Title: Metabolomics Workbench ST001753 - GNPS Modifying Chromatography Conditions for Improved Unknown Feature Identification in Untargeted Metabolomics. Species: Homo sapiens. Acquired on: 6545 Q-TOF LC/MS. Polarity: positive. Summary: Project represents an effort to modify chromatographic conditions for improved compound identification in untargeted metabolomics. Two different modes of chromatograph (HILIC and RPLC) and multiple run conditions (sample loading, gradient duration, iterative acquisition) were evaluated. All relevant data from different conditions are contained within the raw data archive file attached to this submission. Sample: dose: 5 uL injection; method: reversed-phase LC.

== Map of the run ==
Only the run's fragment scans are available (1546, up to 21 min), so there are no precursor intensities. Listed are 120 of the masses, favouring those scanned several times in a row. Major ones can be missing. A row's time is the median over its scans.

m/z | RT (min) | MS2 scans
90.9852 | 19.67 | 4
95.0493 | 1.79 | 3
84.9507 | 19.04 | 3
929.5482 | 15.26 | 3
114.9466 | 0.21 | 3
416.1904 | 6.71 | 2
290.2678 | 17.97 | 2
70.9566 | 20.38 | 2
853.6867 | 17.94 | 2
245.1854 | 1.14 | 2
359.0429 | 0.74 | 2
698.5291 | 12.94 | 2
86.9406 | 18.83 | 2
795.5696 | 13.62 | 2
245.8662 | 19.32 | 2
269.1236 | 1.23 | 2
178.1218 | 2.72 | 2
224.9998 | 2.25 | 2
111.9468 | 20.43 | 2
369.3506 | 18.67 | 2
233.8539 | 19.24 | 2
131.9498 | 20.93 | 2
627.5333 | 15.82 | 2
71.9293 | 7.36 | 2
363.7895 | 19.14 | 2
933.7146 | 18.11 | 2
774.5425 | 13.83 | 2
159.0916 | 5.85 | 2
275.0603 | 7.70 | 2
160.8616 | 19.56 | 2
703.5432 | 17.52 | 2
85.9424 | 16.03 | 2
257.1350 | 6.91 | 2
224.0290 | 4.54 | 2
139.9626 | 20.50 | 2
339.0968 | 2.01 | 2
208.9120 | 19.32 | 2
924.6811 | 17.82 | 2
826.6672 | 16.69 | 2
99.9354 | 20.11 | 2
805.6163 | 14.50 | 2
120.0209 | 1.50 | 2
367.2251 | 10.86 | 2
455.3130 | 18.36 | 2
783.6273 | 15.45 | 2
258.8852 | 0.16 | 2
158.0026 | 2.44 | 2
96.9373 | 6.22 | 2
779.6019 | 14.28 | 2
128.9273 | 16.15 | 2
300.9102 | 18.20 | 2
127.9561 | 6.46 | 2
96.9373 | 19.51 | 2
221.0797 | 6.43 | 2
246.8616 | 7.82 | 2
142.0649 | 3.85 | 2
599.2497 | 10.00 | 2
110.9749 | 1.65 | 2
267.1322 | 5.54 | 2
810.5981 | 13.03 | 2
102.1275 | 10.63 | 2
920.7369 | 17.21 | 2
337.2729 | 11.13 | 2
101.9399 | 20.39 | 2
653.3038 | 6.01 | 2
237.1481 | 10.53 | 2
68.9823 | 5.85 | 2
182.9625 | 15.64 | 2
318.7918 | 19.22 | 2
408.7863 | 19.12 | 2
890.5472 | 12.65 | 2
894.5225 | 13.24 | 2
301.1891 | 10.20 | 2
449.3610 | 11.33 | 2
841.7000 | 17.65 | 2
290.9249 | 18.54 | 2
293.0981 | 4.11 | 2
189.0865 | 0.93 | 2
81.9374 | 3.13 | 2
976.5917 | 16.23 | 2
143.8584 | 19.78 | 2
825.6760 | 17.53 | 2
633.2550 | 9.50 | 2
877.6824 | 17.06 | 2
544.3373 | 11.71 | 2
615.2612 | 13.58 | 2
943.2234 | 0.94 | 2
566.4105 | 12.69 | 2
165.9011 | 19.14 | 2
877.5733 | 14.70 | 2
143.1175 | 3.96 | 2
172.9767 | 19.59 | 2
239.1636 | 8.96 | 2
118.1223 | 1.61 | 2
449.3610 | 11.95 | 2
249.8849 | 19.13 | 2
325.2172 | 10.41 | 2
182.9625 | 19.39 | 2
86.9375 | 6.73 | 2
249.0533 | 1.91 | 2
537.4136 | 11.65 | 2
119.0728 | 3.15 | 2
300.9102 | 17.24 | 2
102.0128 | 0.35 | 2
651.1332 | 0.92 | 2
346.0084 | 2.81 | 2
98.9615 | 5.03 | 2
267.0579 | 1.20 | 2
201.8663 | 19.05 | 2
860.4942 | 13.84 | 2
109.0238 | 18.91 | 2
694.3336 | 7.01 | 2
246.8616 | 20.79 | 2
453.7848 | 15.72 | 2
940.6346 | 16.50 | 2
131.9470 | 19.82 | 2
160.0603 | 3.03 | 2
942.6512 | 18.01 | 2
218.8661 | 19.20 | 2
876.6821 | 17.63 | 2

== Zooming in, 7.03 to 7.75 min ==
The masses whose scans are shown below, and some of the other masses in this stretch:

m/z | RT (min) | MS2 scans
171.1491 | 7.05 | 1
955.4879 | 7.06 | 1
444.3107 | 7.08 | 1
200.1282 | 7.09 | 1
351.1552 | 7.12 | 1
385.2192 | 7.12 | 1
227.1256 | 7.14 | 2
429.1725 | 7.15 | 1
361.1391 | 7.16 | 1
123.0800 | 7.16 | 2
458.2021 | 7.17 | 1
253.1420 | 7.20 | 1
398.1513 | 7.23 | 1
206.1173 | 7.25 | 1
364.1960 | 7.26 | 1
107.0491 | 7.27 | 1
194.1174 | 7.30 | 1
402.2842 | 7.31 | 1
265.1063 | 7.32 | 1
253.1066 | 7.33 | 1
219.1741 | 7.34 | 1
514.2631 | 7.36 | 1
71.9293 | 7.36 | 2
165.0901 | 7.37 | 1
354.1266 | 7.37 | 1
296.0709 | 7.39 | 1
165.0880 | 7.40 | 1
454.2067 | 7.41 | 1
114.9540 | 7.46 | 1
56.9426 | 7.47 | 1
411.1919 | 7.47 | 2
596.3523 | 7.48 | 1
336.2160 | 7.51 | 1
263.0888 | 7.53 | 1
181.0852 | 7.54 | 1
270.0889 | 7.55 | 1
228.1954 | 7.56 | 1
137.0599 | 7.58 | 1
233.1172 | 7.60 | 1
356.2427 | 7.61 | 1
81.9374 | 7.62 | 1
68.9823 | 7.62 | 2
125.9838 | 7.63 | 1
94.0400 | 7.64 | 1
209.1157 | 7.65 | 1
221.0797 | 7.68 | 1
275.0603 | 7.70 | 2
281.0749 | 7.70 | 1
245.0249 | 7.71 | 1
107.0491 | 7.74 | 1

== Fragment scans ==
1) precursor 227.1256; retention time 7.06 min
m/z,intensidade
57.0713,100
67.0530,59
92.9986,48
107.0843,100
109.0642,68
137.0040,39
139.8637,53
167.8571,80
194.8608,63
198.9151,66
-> No formula scored well. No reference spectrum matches.

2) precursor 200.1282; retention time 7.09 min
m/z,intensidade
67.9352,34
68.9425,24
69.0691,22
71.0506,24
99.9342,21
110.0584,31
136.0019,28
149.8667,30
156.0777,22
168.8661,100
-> Likely formula C10H17NO3 ([M+H]+, ion C10H18NO3+). Some main peaks are unassigned, so the spectrum may be mixed.

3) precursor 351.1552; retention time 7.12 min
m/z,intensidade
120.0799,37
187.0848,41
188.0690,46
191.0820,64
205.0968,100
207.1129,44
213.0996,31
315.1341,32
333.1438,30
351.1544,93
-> Losses from the precursor: H2O to 333.1438, C6H10O4 to 205.0968. Small ions: 120.0799 C8H10N+. Often a marker: 120.0799 (phenylalanine immonium); isomers are possible. No formula scored well. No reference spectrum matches.

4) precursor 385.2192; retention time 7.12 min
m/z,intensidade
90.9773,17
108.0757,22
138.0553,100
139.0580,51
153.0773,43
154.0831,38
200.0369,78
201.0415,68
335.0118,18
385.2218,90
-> Small ions: 138.0553 C7H8NO2+. No formula scored well. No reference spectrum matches.

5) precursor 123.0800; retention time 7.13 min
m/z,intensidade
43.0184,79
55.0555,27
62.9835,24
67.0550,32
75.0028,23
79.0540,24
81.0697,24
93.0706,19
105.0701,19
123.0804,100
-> Likely formula C8H10O ([M+H]+, ion C8H11O+).
Peak formulas, by exact mass: 123.0804 = C8H11O+ precursor; 105.0701 = C8H9+ (loss of H2O); 93.0706 = C7H9+ (loss of CH2O); 81.0697 = C6H9+ (loss of C2H2O); 79.0540 = C6H7+ (loss of C2H4O); 67.0550 = C5H7+ (loss of C3H4O); 43.0184 = C2H3O+ (loss of C6H8)

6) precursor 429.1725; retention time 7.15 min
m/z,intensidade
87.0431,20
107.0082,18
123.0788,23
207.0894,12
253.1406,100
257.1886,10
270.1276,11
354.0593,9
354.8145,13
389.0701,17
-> Losses from the precursor: C6H8O6 to 253.1406. Small ions: 87.0431 C4H7O2+. No formula scored well. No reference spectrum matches.

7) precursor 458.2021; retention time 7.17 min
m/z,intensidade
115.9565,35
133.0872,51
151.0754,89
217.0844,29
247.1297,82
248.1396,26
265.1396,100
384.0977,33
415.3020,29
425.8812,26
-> Tentative composition C21H32NO10+. Some main peaks are unassigned, so the spectrum may be mixed.

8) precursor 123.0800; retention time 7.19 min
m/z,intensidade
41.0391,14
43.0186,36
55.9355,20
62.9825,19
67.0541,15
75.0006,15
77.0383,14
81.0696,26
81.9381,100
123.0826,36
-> Tentative composition C8H11O+. This spectrum alone may not be enough to confirm it. Some main peaks are unassigned, so the spectrum may be mixed.

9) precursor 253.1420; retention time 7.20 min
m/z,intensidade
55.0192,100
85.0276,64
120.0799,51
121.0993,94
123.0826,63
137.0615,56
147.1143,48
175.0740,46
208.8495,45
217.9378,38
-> Losses from the precursor: C5H8O4 to 121.0993. Small ions: 120.0799 C8H10N+, 85.0276 C4H5O2+. Often a marker: 120.0799 (phenylalanine immonium); isomers are possible. No formula scored well. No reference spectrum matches.

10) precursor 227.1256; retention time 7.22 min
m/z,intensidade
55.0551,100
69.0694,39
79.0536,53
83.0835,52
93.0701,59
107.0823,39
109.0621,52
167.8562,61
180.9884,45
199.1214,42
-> Small ions: 79.0536 C6H7+, 69.0694 C5H9+, 55.0551 C4H7+. No formula scored well. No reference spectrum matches.

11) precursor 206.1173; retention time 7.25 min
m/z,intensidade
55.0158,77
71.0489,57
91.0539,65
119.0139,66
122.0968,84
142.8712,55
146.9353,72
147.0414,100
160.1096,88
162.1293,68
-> Likely formula C12H15NO2 ([M+H]+, ion C12H16NO2+). Some main peaks are unassigned, so the spectrum may be mixed.

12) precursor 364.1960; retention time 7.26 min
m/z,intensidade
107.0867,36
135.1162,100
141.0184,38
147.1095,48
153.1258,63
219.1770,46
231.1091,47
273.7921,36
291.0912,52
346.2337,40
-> Small ions: 141.0184 C6H5O4+, 135.1162 C10H15+. No formula scored well. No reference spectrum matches.

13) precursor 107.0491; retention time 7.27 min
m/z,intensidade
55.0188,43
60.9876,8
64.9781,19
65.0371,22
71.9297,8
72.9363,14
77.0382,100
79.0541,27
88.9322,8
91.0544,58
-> Tentative composition C7H7O+.
Peak formulas, by exact mass: 79.0541 = C6H7+ (loss of CO); 77.0382 = C6H5+ (loss of CH2O); 65.0371 = C5H5+ (loss of C2H2O); 55.0188 = C3H3O+ (loss of C4H4)

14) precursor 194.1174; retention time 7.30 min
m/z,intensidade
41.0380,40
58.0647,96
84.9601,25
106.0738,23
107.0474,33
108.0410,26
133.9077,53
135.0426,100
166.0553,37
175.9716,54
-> Likely formula C11H15NO2 ([M+H]+, ion C11H16NO2+). Some main peaks are unassigned, so the spectrum may be mixed.

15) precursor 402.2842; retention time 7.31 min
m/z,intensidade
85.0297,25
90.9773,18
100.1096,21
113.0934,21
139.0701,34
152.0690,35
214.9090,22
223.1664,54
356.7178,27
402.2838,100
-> No formula scored well. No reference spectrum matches.

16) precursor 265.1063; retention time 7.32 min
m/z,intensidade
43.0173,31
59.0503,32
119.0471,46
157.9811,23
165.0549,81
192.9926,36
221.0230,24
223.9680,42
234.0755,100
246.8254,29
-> Losses from the precursor: C6H10O4 to 119.0471. Small ions: 43.0173 C2H3O+. No formula scored well. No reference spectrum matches.

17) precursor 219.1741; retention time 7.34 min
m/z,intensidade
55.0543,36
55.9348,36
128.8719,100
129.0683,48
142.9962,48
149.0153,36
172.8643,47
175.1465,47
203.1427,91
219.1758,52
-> Small ions: 55.0543 C4H7+. No formula scored well. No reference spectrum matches.

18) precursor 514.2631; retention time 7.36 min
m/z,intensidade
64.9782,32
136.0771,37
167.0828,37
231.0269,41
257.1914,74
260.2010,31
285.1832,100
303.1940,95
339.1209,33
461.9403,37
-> Tentative composition C25H40NO10+.

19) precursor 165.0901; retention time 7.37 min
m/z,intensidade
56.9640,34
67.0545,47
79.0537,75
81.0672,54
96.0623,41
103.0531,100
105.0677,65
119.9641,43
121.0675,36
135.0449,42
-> Tentative composition C10H13O2+.

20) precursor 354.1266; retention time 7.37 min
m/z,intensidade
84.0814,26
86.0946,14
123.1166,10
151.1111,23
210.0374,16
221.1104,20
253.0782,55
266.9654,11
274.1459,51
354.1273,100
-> Small ions: 123.1166 C9H15+, 84.0814 C5H10N+. Often a marker: 84.0814 (lysine or pipecolate immonium); isomers are possible. Tentative formulas, best first: C19H20N3O2S+, score 0.38; C16H21FN3O3S+, score 0.28. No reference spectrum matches.

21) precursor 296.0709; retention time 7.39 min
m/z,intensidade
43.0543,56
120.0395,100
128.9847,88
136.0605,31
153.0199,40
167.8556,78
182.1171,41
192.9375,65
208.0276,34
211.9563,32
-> Losses from the precursor: C6H8O6 to 120.0395. Small ions: 43.0543 C3H7+. No formula scored well. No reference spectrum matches.

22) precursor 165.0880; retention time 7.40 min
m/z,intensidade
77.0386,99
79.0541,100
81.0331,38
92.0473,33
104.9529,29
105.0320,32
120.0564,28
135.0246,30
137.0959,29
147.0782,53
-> No formula scored well. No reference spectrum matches.

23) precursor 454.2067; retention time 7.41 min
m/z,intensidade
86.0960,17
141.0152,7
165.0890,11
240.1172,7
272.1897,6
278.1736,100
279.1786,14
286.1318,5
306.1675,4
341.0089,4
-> Likely formula C22H31NO9 ([M+H]+, ion C22H32NO9+).
Peak formulas, by exact mass: 306.1675 = C17H24NO4+; 278.1736 = C16H24NO3+; 165.0890 = C10H13O2+; 86.0960 = C5H12N+
Ranked candidates for C22H31NO9 [M+H]+: 0.12 O=C(O)C1OC(Oc2cc(CCCCC(=O)N3CCCCC3)ccc2O)C(O)C(O)C1O (in silico); 0.10 O=C(O)C1OC(Oc2ccc(CCCCC(=O)N3CCCCC3)cc2O)C(O)C(O)C1O (in silico); 0.78 not listed

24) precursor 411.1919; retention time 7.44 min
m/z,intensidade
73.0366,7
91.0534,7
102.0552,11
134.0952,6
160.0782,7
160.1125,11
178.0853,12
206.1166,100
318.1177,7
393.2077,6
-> [M+H]+ of C23H26N2O5: Quinaprilat, CC(NC(CCc1ccccc1)C(=O)O)C(=O)N1Cc2ccccc2CC1C(=O)O, or an isomer much like it.
Peak formulas, by exact mass: 206.1166 = C12H16NO2+; 178.0853 = C10H12NO2+; 134.0952 = C9H12N+; 102.0552 = C4H8NO2+; 91.0534 = C7H7+

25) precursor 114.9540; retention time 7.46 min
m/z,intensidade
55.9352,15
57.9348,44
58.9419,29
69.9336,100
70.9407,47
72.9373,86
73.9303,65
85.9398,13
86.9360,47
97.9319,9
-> Likely inorganic or metal-containing ion.

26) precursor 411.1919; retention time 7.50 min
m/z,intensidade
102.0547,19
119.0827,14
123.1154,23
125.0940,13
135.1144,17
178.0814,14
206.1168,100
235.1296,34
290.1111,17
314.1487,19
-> [M+H]+ of C23H26N2O5; probably Quinaprilat, CC(NC(CCc1ccccc1)C(=O)O)C(=O)N1Cc2ccccc2CC1C(=O)O or a near isomer.
Peak formulas, by exact mass: 314.1487 = C19H22O4+•; 290.1111 = C16H18O5+•; 206.1168 = C12H16NO2+; 123.1154 = C9H15+; 102.0547 = C4H8NO2+

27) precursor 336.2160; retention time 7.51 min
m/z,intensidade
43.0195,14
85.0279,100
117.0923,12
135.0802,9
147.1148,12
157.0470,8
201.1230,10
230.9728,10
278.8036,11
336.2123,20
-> Tentative composition C19H30NO4+.
Peak formulas, by exact mass: 336.2123 = C19H30NO4+ precursor; 147.1148 = C11H15+; 135.0802 = C9H11O+; 85.0279 = C4H5O2+

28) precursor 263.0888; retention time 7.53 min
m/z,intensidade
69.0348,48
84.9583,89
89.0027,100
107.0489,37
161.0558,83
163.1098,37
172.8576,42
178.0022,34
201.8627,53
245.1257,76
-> Tentative composition C12H16NaO5+.

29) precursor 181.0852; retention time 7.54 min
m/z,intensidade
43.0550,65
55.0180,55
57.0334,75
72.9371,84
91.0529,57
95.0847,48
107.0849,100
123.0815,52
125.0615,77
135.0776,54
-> Ion formula C10H13O3+; adduct and structure open.

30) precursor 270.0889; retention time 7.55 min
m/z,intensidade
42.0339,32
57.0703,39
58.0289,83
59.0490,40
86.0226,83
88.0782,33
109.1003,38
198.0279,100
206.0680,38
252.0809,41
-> Small ions: 109.1003 C8H13+, 86.0226 C3H4NO2+, 59.0490 C3H7O+, 58.0289 C2H4NO+, 57.0703 C4H9+, 42.0339 C2H4N+. Tentative formulas, best first: C14H12N3O3+, score 0.12. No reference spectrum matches.

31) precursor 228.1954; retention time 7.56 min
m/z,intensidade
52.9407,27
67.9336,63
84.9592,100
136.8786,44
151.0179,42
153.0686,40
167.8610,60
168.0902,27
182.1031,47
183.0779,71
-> Tentative composition C13H26NO2+. Some main peaks are unassigned, so the spectrum may be mixed.

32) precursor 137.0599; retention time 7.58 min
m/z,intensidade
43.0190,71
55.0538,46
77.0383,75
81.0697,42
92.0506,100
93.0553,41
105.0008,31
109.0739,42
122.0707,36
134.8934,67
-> Likely formula C8H8O2 ([M+H]+, ion C8H9O2+). Some main peaks are unassigned, so the spectrum may be mixed.

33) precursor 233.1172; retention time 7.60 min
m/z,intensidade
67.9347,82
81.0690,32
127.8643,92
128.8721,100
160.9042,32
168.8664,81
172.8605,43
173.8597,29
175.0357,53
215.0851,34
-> Small ions: 81.0690 C6H9+. No formula scored well. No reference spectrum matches.

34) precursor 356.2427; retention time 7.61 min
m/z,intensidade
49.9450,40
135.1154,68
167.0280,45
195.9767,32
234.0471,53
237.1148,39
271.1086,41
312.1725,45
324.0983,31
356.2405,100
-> Tentative composition C19H34NO5+. Some main peaks are unassigned, so the spectrum may be mixed.

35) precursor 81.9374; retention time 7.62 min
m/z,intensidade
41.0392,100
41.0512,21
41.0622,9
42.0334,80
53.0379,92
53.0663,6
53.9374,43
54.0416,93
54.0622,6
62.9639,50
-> No formula scored well. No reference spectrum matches.

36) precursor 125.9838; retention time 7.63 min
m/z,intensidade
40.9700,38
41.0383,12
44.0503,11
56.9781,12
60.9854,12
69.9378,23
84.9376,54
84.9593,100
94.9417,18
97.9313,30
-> Likely inorganic or metal-containing ion.

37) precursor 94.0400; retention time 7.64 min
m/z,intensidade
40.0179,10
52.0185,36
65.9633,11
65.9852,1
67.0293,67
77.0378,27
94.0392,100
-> Likely formula C4H3N3 ([M+H]+, ion C4H4N3+).
Peak formulas, by exact mass: 94.0392 = C4H4N3+ precursor; 67.0293 = C3H3N2+ (loss of HCN); 52.0185 = C3H2N+ (loss of CH2N2); 40.0179 = C2H2N+ (loss of C2H2N2)

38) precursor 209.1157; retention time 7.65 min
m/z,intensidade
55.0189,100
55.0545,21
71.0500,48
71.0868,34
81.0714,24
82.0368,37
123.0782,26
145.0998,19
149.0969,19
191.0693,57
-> Tentative composition C12H17O3+. This spectrum alone may not be enough to confirm it.

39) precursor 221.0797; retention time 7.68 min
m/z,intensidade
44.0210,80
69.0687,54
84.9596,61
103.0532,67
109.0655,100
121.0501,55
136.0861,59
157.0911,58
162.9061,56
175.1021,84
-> Small ions: 103.0532 C8H7+, 69.0687 C5H9+. No formula scored well. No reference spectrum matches.

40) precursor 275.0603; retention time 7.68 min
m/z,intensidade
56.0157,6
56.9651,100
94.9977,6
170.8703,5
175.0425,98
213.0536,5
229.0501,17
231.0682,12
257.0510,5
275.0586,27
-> Reads as calcium adduct ion (CaC13H16N2Cl+).

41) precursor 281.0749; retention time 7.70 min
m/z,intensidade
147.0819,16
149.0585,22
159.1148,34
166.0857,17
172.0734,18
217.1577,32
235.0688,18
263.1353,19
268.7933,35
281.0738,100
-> Losses from the precursor: CH2O2 to 235.0688. No formula scored well. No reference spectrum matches.

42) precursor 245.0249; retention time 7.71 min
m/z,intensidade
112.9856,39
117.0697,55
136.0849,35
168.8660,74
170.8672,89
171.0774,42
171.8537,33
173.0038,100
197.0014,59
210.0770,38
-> No formula scored well. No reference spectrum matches.

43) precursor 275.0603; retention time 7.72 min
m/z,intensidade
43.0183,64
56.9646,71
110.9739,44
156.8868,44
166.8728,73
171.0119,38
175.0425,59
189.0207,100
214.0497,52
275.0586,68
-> Small ions: 43.0183 C2H3O+. No formula scored well. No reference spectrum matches.

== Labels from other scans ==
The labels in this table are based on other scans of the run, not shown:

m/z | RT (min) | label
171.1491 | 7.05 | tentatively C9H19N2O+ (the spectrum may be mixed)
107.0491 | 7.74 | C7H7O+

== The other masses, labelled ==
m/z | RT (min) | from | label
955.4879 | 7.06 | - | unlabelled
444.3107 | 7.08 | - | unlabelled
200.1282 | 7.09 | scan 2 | probably C10H17NO3 [M+H]+ (the spectrum may be mixed)
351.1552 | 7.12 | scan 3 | unlabelled
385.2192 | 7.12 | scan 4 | unlabelled
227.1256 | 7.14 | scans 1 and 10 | unlabelled
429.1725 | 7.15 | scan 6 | unlabelled
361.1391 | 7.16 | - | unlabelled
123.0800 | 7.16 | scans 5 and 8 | probably C8H10O [M+H]+
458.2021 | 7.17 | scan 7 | tentatively C21H32NO10+ (the spectrum may be mixed)
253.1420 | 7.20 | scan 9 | unlabelled
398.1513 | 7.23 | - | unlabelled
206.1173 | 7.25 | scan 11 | probably C12H15NO2 [M+H]+ (the spectrum may be mixed)
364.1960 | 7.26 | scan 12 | unlabelled
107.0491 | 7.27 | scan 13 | tentatively C7H7O+
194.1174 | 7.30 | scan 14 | probably C11H15NO2 [M+H]+ (the spectrum may be mixed)
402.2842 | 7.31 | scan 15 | unlabelled
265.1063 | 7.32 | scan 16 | unlabelled
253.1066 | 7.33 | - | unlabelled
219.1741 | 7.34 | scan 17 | unlabelled
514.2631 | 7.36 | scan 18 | tentatively C25H40NO10+
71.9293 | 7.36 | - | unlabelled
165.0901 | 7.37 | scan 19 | tentatively C10H13O2+
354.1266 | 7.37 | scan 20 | unlabelled
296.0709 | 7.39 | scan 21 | unlabelled
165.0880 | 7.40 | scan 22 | unlabelled
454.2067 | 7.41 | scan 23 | probably C22H31NO9 [M+H]+
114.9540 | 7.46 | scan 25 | probably an inorganic or metal-containing ion
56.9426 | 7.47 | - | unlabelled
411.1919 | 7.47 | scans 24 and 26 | Quinaprilat or an isomer, C23H26N2O5 [M+H]+
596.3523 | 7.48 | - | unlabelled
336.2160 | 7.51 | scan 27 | tentatively C19H30NO4+
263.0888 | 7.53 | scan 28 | tentatively C12H16NaO5+
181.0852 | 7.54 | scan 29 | probably C10H13O3+
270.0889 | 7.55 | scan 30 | unlabelled
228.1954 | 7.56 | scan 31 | tentatively C13H26NO2+ (the spectrum may be mixed)
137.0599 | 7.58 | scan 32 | probably C8H8O2 [M+H]+ (the spectrum may be mixed)
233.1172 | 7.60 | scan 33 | unlabelled
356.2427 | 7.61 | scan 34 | tentatively C19H34NO5+ (the spectrum may be mixed)
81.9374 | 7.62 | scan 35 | unlabelled
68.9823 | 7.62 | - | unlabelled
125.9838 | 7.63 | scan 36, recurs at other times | probably an inorganic or metal-containing ion (perhaps background, or a peak's tail)
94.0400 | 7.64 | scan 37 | probably C4H3N3 [M+H]+
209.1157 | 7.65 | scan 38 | tentatively C12H17O3+
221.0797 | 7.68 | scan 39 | unlabelled
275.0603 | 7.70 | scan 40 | probably a calcium adduct ion
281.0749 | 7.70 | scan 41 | unlabelled
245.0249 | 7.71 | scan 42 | unlabelled